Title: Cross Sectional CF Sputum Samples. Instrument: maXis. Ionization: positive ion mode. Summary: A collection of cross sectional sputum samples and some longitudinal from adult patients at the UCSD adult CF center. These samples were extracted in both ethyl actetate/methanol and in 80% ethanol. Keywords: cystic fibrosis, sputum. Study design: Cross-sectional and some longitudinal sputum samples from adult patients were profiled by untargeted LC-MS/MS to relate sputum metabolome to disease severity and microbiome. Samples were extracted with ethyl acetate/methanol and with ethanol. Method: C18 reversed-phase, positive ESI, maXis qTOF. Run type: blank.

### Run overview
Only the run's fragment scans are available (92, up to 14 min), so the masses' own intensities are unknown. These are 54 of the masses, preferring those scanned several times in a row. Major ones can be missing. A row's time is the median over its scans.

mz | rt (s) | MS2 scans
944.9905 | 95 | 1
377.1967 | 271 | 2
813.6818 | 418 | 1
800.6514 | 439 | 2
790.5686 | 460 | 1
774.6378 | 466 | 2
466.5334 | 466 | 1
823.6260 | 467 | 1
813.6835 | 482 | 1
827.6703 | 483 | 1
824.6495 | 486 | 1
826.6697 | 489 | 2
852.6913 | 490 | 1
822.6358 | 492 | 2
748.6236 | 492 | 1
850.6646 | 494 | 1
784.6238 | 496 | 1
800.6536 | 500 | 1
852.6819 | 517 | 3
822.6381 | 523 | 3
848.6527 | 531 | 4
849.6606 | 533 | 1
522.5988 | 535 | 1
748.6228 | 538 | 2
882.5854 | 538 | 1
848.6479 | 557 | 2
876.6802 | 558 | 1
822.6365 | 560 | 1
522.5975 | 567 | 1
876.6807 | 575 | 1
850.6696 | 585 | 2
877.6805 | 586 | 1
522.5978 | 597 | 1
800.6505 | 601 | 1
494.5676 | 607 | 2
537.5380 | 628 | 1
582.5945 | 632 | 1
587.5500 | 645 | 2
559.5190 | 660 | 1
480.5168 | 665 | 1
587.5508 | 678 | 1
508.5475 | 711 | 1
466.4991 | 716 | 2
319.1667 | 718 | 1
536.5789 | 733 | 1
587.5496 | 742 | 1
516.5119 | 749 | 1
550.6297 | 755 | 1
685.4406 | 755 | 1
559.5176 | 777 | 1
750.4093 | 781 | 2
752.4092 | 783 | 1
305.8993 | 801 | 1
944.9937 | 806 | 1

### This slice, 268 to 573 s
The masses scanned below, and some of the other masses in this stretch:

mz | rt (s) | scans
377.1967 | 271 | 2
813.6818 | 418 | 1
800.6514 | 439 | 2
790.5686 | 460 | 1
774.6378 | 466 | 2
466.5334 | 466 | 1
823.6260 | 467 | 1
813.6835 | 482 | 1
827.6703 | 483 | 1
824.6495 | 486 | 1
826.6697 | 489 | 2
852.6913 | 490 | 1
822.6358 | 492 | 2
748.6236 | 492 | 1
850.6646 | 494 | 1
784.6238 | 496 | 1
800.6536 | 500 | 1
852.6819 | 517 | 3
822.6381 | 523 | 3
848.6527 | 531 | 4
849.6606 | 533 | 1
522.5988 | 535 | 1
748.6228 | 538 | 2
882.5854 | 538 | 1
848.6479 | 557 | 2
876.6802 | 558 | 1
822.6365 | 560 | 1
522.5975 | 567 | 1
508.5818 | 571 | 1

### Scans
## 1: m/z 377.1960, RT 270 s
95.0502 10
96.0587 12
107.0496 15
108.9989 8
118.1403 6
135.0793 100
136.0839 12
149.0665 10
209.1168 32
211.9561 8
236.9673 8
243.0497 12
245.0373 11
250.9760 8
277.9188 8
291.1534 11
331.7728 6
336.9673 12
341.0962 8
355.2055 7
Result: [M+H]+ of C21H28O6, probably Bisphenol A bis(2,3-dihydroxypropyl) ether, CC(C)(c1ccc(OCC(O)CO)cc1)c1ccc(OCC(O)CO)cc1.
Assigned peaks:
  m/z 209.1168 C12H17O3+ (*C(C)(C)c1ccc(OCC(O)CO)cc1)
  m/z 135.0793 C9H11O+
  m/z 107.0496 C7H7O+
  m/z 95.0502 C6H7O+
Possible structures for C21H28O6 [M+H]+ (probability):
  83% Bisphenol A bis(2,3-dihydroxypropyl) ether, CC(C)(c1ccc(OCC(O)CO)cc1)c1ccc(OCC(O)CO)cc1
  17% none of these

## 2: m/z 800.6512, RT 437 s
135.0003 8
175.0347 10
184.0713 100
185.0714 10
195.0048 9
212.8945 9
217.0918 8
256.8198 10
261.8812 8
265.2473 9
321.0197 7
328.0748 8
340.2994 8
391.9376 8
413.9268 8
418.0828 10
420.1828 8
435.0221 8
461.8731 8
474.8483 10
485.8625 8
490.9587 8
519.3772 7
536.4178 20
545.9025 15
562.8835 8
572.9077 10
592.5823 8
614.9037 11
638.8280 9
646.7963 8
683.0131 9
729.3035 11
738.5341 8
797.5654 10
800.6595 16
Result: Tentative composition C46H91NO7P+.

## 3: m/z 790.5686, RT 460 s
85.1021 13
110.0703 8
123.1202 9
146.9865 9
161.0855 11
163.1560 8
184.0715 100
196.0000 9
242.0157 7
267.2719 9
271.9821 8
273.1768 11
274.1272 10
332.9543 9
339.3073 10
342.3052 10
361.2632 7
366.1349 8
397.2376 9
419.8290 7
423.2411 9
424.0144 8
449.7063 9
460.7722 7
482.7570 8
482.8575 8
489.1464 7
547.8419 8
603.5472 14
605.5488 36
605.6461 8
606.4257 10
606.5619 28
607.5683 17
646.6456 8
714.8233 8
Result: Tentative composition C46H81NO7P+. This scan alone may not settle the call.
Assigned peaks:
  m/z 606.4257 C35H61NO5P+
  m/z 605.5488 C39H73O4+
  m/z 196.0000 C4H7NO6P+
  m/z 85.1021 C6H13+

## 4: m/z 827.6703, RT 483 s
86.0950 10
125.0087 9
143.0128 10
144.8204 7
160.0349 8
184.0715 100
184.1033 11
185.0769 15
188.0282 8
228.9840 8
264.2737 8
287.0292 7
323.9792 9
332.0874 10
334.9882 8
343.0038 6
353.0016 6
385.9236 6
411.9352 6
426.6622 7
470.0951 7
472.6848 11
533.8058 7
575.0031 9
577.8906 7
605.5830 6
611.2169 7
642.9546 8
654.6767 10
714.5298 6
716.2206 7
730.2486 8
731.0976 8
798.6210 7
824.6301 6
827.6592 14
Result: Tentative composition C48H93NO7P+. What was isolated is the M+1 isotope of that ion.

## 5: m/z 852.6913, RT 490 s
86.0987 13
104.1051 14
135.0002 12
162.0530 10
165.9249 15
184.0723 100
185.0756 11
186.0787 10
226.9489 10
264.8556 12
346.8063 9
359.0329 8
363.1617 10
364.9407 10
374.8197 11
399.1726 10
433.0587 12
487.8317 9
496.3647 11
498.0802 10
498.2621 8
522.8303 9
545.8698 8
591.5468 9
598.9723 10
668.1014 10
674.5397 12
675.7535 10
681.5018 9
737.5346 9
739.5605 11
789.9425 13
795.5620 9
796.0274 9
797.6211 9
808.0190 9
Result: Tentative composition C49H95N3O6P+. This ion alone may not settle the call.
Assigned peaks:
  m/z 739.5605 C41H78N3O6P+•
  m/z 675.7535 C46H95N2+

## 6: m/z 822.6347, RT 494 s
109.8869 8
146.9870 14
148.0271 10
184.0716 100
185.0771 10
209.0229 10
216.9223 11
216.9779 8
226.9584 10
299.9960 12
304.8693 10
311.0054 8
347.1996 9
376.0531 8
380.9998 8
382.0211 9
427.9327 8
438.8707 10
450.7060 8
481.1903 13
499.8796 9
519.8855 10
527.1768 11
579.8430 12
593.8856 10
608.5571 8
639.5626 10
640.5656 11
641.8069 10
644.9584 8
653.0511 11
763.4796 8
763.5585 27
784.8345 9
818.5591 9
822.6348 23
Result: Tentative composition C48H89NO7P+. This scan alone may not settle the call.

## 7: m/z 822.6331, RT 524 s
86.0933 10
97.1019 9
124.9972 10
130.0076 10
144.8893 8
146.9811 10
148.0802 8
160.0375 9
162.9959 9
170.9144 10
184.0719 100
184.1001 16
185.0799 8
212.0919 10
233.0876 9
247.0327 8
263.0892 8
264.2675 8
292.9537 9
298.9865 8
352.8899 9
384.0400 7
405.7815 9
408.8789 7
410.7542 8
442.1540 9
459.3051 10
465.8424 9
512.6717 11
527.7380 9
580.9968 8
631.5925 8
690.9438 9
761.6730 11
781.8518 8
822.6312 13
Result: Tentative composition C48H89NO7P+.
Assigned peaks:
  m/z 822.6312 C48H89NO7P+ (precursor)
  m/z 264.2675 C18H34N+
  m/z 212.0919 C10H14NO4+
  m/z 185.0799 C9H13O4+
  m/z 160.0375 C2H11NO5P+
  m/z 97.1019 C7H13+

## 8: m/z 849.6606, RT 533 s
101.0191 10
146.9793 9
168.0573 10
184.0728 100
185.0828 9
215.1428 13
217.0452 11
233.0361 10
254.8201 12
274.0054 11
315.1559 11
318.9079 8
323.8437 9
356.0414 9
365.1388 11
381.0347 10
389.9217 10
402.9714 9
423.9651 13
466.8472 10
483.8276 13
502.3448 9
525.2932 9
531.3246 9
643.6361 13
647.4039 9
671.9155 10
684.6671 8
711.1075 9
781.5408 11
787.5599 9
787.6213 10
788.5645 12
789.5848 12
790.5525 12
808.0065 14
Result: Tentatively the lipid PC O-42:6 (C50H90NO7P, [M+H]+). What was isolated is the M+1 isotope of that ion.

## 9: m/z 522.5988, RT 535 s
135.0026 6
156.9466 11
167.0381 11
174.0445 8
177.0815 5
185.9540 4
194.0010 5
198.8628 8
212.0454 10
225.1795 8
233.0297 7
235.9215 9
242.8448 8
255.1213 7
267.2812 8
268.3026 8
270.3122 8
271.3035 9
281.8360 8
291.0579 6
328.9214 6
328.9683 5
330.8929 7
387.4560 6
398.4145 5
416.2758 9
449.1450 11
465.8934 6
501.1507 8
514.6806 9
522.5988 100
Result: Tentative composition C36H76N+. This scan alone may not settle the call.

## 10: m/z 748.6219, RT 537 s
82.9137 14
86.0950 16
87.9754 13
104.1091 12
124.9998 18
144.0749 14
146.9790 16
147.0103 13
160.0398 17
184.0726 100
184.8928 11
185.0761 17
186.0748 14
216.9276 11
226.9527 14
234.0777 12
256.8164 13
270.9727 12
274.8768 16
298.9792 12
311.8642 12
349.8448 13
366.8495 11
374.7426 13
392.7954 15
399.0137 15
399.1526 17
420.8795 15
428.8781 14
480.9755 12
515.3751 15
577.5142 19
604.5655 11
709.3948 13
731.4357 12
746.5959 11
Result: Likely the lipid PC O-34:0 (C42H86NO7P, [M+H]+). Some main peaks are unassigned, so the spectrum may be mixed.

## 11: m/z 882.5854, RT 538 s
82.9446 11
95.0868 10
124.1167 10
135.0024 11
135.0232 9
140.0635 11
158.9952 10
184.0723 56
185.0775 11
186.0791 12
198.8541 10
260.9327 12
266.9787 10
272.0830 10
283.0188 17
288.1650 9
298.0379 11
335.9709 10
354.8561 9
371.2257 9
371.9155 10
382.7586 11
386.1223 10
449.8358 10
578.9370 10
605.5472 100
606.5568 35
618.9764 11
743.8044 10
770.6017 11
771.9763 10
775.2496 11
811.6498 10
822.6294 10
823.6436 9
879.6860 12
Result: Tentative composition C48H85NO11P+.
Assigned peaks:
  m/z 605.5472 C39H73O4+
  m/z 298.0379 C16H11O4P+•

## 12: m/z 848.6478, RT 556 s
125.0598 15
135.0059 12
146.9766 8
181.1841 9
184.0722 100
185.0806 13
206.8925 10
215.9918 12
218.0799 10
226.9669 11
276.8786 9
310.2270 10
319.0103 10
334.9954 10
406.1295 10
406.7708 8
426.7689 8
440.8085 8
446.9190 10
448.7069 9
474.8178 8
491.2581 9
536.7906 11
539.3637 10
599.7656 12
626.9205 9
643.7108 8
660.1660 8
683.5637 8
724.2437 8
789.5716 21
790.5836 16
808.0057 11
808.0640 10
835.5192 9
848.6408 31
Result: Tentatively the lipid PC O-42:6 (C50H90NO7P, [M+H]+). This scan alone may not settle the call.
Assigned peaks:
  m/z 790.5836 C47H83O7P+•
  m/z 185.0806 C9H13O4+
  m/z 125.0598 C7H9O2+

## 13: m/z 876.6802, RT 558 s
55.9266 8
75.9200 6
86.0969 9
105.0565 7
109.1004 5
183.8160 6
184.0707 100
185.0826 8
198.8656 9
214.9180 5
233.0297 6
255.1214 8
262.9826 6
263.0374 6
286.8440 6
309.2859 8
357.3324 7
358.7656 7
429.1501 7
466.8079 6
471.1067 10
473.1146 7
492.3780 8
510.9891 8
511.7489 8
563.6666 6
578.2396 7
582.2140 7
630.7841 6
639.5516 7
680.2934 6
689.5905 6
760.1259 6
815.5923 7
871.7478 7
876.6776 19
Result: Tentative composition C52H95NO7P+.

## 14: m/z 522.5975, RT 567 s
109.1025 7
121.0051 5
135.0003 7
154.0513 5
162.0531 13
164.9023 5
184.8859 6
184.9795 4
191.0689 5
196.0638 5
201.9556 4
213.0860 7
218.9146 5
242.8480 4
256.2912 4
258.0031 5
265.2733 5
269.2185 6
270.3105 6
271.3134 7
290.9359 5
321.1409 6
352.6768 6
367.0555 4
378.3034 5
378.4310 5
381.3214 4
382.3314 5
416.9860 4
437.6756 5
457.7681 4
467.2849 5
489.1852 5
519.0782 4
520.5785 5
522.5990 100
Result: Tentative composition C36H76N+.

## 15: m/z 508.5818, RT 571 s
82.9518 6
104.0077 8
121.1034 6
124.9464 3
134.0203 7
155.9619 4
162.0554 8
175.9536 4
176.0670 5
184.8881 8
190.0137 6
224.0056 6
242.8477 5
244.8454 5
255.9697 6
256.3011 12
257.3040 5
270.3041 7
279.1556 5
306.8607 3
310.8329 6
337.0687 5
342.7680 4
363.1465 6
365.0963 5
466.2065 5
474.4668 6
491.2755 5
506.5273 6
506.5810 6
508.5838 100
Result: Tentative composition C35H74N+.

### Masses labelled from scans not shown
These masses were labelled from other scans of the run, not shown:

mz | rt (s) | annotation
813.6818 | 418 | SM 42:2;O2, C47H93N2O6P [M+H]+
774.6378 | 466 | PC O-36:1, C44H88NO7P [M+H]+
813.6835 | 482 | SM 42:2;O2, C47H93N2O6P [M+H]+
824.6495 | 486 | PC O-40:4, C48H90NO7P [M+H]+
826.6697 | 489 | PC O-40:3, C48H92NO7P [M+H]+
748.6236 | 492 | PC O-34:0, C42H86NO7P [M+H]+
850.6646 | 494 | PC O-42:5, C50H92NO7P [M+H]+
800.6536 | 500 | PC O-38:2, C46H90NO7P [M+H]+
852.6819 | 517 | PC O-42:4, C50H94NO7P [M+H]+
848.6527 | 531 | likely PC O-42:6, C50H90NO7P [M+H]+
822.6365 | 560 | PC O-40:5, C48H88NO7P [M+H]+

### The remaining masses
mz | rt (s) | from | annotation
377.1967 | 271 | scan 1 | likely Bisphenol A bis(2,3-dihydroxypropyl) ether, C21H28O6 [M+H]+, usually a lab contaminant
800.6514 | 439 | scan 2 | tentatively C46H91NO7P+
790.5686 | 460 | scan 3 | tentatively C46H81NO7P+
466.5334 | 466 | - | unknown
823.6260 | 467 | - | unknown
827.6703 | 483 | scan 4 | perhaps an isotope peak of C48H93NO7P+
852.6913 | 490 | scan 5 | tentatively C49H95N3O6P+
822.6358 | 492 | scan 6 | tentatively C48H89NO7P+
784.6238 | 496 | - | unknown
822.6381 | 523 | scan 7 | tentatively C48H89NO7P+
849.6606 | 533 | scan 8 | perhaps an isotope peak of C50H91NO7P+
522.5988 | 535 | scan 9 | tentatively C36H76N+
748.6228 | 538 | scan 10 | likely PC O-34:0, C42H86NO7P [M+H]+ (the spectrum may be mixed)
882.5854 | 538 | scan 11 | tentatively C48H85NO11P+
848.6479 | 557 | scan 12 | tentatively PC O-42:6, C50H90NO7P [M+H]+
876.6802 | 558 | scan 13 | tentatively C52H95NO7P+
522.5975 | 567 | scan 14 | tentatively C36H76N+
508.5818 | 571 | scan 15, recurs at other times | tentatively C35H74N+ (perhaps background, or a peak's tail)